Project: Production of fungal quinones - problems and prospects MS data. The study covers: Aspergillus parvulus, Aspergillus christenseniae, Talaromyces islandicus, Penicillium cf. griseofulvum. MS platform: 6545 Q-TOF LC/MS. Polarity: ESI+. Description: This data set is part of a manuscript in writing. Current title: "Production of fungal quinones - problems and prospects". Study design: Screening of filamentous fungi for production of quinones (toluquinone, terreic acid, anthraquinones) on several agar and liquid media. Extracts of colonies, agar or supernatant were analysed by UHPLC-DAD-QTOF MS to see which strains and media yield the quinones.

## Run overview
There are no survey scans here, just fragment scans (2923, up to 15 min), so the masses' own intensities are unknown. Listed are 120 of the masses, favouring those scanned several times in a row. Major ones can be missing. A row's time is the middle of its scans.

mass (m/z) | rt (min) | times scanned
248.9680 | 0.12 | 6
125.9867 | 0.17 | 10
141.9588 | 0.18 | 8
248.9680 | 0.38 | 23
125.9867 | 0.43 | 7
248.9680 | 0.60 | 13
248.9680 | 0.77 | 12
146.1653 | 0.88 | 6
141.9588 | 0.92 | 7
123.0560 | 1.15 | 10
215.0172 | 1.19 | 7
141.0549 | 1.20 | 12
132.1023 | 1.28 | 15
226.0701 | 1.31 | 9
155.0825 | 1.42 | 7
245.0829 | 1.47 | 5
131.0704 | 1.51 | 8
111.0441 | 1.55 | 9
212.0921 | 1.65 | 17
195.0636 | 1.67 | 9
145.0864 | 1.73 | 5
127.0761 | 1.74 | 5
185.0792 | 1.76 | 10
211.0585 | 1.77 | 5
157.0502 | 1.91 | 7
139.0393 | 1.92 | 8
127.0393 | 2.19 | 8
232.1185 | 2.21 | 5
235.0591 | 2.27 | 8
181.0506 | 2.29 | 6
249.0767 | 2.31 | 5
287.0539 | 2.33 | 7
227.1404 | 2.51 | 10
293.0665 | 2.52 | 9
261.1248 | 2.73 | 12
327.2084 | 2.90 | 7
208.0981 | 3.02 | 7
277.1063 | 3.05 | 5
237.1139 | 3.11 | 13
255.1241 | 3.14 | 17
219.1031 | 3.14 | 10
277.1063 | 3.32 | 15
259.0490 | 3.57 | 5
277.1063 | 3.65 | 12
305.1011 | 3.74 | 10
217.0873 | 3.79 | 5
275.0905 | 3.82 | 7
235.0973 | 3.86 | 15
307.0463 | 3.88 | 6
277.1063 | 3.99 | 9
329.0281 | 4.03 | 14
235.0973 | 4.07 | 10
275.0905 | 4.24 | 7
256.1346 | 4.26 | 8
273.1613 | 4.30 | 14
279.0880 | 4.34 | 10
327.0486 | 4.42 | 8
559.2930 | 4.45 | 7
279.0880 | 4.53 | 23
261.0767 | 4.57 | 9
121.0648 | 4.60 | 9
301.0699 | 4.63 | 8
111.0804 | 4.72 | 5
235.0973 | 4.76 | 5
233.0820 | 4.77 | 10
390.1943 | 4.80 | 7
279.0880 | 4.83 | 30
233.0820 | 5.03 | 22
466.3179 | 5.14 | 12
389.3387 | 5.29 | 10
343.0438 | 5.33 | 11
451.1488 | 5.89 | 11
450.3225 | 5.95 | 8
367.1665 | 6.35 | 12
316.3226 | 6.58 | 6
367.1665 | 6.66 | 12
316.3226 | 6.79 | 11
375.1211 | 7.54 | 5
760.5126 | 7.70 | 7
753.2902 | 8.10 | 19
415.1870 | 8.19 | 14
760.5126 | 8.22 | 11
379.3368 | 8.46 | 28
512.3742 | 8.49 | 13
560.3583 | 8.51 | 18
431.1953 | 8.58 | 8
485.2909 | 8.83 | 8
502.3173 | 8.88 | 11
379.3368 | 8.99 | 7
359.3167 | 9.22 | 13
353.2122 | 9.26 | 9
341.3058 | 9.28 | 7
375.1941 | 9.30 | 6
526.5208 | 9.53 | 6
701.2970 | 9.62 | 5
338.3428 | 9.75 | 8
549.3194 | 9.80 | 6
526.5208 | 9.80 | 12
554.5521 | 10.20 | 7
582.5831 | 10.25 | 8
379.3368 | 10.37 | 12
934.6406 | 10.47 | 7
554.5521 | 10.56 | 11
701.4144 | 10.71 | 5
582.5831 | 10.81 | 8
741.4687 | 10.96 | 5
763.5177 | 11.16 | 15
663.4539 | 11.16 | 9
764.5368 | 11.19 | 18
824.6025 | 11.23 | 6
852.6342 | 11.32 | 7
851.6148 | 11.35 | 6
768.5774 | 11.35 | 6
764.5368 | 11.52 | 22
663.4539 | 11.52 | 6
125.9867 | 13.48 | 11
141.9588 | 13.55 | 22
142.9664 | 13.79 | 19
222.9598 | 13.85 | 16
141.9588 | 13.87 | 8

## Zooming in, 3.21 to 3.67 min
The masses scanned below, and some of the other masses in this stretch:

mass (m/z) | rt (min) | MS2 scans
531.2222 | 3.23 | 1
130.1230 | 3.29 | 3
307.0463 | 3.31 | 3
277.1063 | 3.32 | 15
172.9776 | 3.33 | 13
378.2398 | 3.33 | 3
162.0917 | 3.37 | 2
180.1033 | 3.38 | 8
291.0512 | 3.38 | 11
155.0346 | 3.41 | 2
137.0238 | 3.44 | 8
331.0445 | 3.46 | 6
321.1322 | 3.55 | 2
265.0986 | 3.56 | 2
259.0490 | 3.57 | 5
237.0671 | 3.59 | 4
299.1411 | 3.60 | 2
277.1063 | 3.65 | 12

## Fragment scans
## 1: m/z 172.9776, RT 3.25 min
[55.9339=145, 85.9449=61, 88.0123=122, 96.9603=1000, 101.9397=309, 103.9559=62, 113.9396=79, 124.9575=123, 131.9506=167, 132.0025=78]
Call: Likely inorganic or metal-containing ion. (p = 0.80)

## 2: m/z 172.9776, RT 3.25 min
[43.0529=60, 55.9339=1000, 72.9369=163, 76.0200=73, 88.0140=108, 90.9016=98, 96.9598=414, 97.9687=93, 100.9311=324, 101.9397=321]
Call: Likely inorganic or metal-containing ion. (p = 0.80)

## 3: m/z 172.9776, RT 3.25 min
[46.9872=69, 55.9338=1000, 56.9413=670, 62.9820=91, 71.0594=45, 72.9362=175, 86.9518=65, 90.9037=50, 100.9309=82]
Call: Likely inorganic or metal-containing ion. (p = 0.80)

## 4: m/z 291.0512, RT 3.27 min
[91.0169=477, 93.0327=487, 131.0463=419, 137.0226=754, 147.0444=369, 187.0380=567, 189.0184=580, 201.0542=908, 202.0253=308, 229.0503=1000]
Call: Fragment formulas: 201.0542 C12H9O3+, 187.0380 C11H7O3+, 137.0226 C7H5O3+, 93.0327 C6H5O+. Ion formula probably C14H11O7+. (p = 0.88)

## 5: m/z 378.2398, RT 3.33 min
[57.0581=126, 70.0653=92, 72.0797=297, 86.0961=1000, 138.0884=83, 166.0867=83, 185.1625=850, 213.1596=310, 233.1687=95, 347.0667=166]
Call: Peaks explained: 213.1596 C11H21N2O2+, 166.0867 C9H12NO2+, 86.0961 C5H12N+, 72.0797 C4H10N+, 70.0653 C4H8N+. Ion C20H32N3O4+, likely [M+H]+ of C20H31N3O4; structure open. (p = 0.96). Likely class: Polypeptides.
Possible structures for C20H31N3O4 [M+H]+ (probability):
- Ile-Val-Phe, CCC(C)C(N)C(=O)NC(C(=O)NC(Cc1ccccc1)C(=O)O)C(C)C, p=0.44
- Leu-Val-Phe, CC(C)CC(N)C(=O)NC(C(=O)NC(Cc1ccccc1)C(=O)O)C(C)C, p=0.04
- Val-Ile-Phe, CCC(C)C(NC(=O)C(N)C(C)C)C(=O)NC(Cc1ccccc1)C(=O)O, p=0.03
- not listed, p=0.49

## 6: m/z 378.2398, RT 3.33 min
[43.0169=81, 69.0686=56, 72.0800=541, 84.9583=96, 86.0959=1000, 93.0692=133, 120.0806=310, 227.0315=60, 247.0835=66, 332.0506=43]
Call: Assigned ions: 120.0806 C8H10N+, 93.0692 C7H9+, 86.0959 C5H12N+, 72.0800 C4H10N+. Ion C20H32N3O4+, likely [M+H]+ of C20H31N3O4; structure open. (p = 0.97). Likely class: Polypeptides.
Possible structures for C20H31N3O4 [M+H]+ (probability):
- Ile-Val-Phe, CCC(C)C(N)C(=O)NC(C(=O)NC(Cc1ccccc1)C(=O)O)C(C)C, p=0.25
- not listed, p=0.75

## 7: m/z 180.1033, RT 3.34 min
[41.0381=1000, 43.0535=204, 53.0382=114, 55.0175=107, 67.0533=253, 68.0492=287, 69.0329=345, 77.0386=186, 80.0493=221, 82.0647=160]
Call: Peaks explained: 69.0329 C4H5O+, 68.0492 C4H6N+, 67.0533 C5H7+, 41.0381 C3H5+. Ion C10H14NO2+, likely [M+H]+ of C10H13NO2; structure open. (p = 0.84)

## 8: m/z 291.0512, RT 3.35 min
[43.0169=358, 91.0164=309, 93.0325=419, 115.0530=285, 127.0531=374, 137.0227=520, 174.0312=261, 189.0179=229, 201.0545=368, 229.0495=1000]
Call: Assigned product ions: 229.0495 C13H9O4+, 137.0227 C7H5O3+. Ion formula C14H11O7+; adduct and structure open. (p = 0.95)

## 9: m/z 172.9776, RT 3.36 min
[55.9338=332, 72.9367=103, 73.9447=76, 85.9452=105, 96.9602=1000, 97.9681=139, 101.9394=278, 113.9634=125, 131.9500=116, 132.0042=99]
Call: Likely inorganic or metal-containing ion. (p = 0.80)

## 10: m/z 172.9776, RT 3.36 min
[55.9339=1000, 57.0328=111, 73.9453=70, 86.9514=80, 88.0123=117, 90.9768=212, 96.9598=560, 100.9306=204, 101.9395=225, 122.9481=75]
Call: Likely inorganic or metal-containing ion. (p = 0.80)

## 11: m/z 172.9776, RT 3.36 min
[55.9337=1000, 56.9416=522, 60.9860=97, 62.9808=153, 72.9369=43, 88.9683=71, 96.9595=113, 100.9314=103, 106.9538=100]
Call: Likely inorganic or metal-containing ion. (p = 0.80)

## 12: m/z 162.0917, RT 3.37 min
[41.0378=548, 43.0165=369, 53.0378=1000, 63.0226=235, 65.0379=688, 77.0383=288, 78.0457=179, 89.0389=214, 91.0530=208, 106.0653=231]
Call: Appears at about the same time as scan 7, and the two masses fit one molecule, C10H13NO2, as [M+H]+ there and [M+H-H2O]+ here. The ion is then C10H12NO+.

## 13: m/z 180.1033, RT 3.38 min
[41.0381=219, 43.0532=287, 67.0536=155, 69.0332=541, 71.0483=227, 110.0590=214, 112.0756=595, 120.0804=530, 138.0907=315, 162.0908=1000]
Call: Fragment formulas: 162.0908 C10H12NO+, 112.0756 C6H10NO+. Ion C10H14NO2+, likely [M+H]+ of C10H13NO2; structure open. (p = 0.91)

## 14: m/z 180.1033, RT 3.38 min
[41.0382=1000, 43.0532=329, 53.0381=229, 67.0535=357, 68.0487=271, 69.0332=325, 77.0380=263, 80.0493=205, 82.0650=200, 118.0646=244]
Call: Peaks explained: 67.0535 C5H7+, 43.0532 C3H7+, 41.0382 C3H5+. Ion C10H14NO2+, likely [M+H]+ of C10H13NO2; structure open. (p = 0.83)

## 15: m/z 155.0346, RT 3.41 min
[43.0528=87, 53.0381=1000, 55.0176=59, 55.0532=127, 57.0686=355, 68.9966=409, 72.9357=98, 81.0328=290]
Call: Losses from the precursor: C2H2O3 to 81.0328. Assigned product ions: 81.0328 C5H5O+, 68.9966 C3HO2+, 55.0532 C4H7+, 53.0381 C4H5+. [M+H]+ of C7H6O4; best candidate, uncertain: 2,4-Dihydroxybenzoic acid, O=C(O)c1ccc(O)cc1O. (p = 0.64).
Possible structures for C7H6O4 [M+H]+ (probability):
- 2,4-Dihydroxybenzoic acid, O=C(O)c1ccc(O)cc1O, p=0.64
- not listed, p=0.36

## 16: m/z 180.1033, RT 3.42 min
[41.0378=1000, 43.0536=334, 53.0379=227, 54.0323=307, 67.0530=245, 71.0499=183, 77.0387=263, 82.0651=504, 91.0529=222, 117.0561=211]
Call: Fragment formulas: 82.0651 C5H8N+, 77.0387 C6H5+, 43.0536 C3H7+, 41.0378 C3H5+. Ion C10H14NO2+, likely [M+H]+ of C10H13NO2; structure open. (p = 0.82)

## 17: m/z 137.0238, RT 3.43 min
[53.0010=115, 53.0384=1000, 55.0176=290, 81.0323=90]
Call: Assigned product ions: 81.0323 C5H5O+, 55.0176 C3H3O+, 53.0384 C4H5+, 53.0010 C3HO+. Ion formula C7H5O3+; adduct and structure open. (p = 1.00)

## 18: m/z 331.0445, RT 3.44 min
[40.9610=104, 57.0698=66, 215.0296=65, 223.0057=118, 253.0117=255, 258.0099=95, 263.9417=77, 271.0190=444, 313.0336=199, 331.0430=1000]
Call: Ion formula probably C14H12NaO8+. This scan alone may not settle the call. (p = 0.73)

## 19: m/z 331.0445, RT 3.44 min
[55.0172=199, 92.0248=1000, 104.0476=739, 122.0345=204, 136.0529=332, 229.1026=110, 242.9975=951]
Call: Ion formula probably C14H12NaO8+. This scan alone may not settle the call.

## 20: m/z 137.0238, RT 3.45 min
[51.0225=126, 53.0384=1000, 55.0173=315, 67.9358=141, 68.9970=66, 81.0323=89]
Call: Assigned ions: 55.0173 C3H3O+, 53.0384 C4H5+. Ion formula C7H5O3+; adduct and structure open. (p = 1.00)

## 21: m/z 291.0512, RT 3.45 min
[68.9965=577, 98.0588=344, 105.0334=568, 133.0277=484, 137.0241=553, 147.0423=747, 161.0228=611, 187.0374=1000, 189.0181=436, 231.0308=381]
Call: Peaks explained: 187.0374 C11H7O3+, 161.0228 C9H5O3+, 68.9965 C3HO2+. Ion C14H11O7+, likely [M+H]+ of C14H10O7; structure open. (p = 0.97).
Possible structures for C14H10O7 [M+H]+ (probability):
- Citromycetin, Cc1cc(=O)c2c(o1)-c1c(cc(O)c(O)c1C(=O)O)OC2, p=0.06
- O=C(O)CC1Oc2c(occc2=O)-c2c1ccc(O)c2O, p=0.04
- not listed, p=0.90

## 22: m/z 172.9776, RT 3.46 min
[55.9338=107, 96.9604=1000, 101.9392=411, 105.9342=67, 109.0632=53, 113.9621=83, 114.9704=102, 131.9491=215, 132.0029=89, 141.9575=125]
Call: Likely inorganic or metal-containing ion. (p = 0.80)

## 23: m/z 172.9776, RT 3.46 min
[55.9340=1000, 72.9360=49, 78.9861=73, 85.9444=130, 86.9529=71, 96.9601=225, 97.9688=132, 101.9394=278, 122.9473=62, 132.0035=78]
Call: Likely inorganic or metal-containing ion. (p = 0.80)

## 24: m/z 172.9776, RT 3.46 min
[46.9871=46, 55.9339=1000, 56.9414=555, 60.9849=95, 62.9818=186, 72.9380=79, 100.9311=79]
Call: Likely inorganic or metal-containing ion. (p = 0.80)

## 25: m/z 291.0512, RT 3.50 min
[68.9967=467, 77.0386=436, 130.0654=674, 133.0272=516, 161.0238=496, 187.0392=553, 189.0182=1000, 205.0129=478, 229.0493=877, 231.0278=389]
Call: Losses from the precursor: C2H4O2 to 231.0278. By mass alone: 130.0654 C9H8N+, 77.0386 C6H5+. No confident formula. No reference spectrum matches.

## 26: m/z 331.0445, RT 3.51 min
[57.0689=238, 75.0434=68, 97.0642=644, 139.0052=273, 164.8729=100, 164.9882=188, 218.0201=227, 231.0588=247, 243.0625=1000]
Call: Ion formula probably C14H12NaO8+. This scan alone may not settle the call. (p = 0.72)

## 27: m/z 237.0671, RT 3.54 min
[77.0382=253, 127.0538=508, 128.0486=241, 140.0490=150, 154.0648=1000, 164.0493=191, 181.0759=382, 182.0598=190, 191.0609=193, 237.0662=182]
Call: Assigned ions: 191.0609 C13H7N2+, 181.0759 C12H9N2+, 154.0648 C11H8N+, 128.0486 C9H6N+, 127.0538 C10H7+, 77.0382 C6H5+. Ion formula C14H9N2O2+; adduct and structure open. (p = 1.00)

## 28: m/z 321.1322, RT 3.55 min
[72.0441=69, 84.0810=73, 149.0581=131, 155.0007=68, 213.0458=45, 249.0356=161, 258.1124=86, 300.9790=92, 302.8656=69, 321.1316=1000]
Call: By mass alone: 84.0810 C5H10N+, 72.0441 C3H6NO+. No confident formula. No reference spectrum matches.

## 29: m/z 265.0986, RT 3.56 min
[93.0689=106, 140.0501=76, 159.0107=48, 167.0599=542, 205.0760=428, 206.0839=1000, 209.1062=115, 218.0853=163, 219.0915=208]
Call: Losses from the precursor: CH2O2 to 219.0915, C2H4O2 to 205.0760. Fragments: 219.0915 C15H11N2+, 209.1062 C14H13N2+, 205.0760 C14H9N2+, 167.0599 C11H7N2+. [M+H]+ of C16H12N2O2, probably Perlolyrine, OCc1ccc(-c2nccc3c2[nH]c2ccccc23)o1. (p = 0.76).
Possible structures for C16H12N2O2 [M+H]+ (probability):
- Perlolyrine, OCc1ccc(-c2nccc3c2[nH]c2ccccc23)o1, p=0.76
- [2-(9H-pyrido[3,4-b]indol-1-yl)furan-3-yl]methanol, OCc1ccoc1-c1nccc2c1[nH]c1ccccc12, p=0.03
- not listed, p=0.21

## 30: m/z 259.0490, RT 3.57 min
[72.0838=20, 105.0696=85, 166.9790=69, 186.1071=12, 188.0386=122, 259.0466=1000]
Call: Ion formula C14H8N2NaO2+; adduct and structure open. Another ion of the same compound would help confirm this.

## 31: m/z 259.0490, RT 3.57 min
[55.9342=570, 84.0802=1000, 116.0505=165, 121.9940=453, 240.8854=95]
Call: Ion formula C14H8N2NaO2+; adduct and structure open. Another ion of the same compound would help confirm this. Some main peaks are unassigned, so the spectrum may be mixed.

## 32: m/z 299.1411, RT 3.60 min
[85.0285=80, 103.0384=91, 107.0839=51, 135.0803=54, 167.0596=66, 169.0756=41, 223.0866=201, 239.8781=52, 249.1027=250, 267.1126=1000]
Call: Fragment formulas: 267.1126 C16H15N2O2+, 249.1027 C16H13N2O+, 223.0866 C14H11N2O+, 167.0596 C11H7N2+, 103.0384 C4H7O3+, 85.0285 C4H5O2+. Ion C17H19N2O3+, likely [M+H]+ of C17H18N2O3; structure open. (p = 0.95) Likely class: Harmala alkaloids.

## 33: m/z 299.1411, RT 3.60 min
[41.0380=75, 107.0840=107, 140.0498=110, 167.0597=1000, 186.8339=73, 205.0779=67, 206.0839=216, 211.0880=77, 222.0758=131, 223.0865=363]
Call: Ion C17H19N2O3+, likely [M+H]+ of C17H18N2O3; structure open. (p = 0.92) Likely class: Harmala alkaloids. This scan alone may not settle the call.

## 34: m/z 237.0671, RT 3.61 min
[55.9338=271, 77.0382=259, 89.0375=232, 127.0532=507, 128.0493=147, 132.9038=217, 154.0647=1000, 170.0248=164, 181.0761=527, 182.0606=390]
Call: Assigned ions: 181.0761 C12H9N2+, 154.0647 C11H8N+, 127.0532 C10H7+, 77.0382 C6H5+. Ion formula C14H9N2O2+; adduct and structure open. (p = 1.00)

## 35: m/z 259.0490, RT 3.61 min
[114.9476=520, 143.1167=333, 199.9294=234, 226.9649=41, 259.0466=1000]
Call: Ion formula C14H8N2NaO2+; adduct and structure open. Another ion of the same compound would help confirm this. Some main peaks are unassigned, so the spectrum may be mixed.

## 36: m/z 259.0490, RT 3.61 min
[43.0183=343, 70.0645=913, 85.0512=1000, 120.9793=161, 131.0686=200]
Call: Ion formula C14H8N2NaO2+; adduct and structure open. Another ion of the same compound would help confirm this.

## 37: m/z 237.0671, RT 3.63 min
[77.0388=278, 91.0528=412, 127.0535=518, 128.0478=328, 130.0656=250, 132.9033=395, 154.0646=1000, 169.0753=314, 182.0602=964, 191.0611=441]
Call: Ion C14H9N2O2+, likely [M+H]+ of C14H8N2O2; structure open. (p = 0.92).
Possible structures for C14H8N2O2 [M+H]+ (probability):
- Quinolactacide, O=C1c2c([nH]c3ccccc3c2=O)-c2cccn21, p=0.48
- 1-hydroxy-9-oxo-10H-acridine-4-carbonitrile, N#Cc1ccc(O)c2c(=O)c3ccccc3[nH]c12, p=0.03
- not listed, p=0.49

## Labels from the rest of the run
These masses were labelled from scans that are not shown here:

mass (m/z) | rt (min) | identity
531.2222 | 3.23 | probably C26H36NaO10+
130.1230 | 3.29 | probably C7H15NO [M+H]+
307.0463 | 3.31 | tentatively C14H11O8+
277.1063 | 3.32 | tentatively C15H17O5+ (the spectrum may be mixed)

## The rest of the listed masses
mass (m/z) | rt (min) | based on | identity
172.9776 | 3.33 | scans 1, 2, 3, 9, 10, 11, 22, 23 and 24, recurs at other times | probably an inorganic or metal-containing ion (perhaps background, or a peak's tail)
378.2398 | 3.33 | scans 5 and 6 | probably C20H31N3O4 [M+H]+
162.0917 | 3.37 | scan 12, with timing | probably [M+H-H2O]+ of the molecule that gives 180.1033 (C10H13NO2)
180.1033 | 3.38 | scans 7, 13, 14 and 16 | probably C10H13NO2 [M+H]+
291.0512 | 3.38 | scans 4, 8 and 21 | probably C14H10O7 [M+H]+
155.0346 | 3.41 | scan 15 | tentatively 2,4-Dihydroxybenzoic acid, C7H6O4 [M+H]+
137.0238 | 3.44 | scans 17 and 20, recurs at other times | C7H5O3+ (perhaps background, or a peak's tail)
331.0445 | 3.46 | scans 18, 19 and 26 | tentatively C14H12NaO8+
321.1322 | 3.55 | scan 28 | no label
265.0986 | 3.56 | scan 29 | likely Perlolyrine, C16H12N2O2 [M+H]+
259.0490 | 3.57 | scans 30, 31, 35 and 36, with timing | probably [M+Na]+ of the molecule that gives 237.0671 (C14H8N2O2)
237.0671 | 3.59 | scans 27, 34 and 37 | probably C14H8N2O2 [M+H]+
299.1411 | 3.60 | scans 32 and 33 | probably C17H18N2O3 [M+H]+
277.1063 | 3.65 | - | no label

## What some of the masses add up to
- At 3.38 min, 2 masses probably come from one molecule, C10H13NO2: 180.1033 [M+H]+ and 162.0917 [M+H-H2O]+.
- At 3.59 min, 2 masses probably come from one molecule, C14H8N2O2: 237.0671 [M+H]+ and 259.0490 [M+Na]+.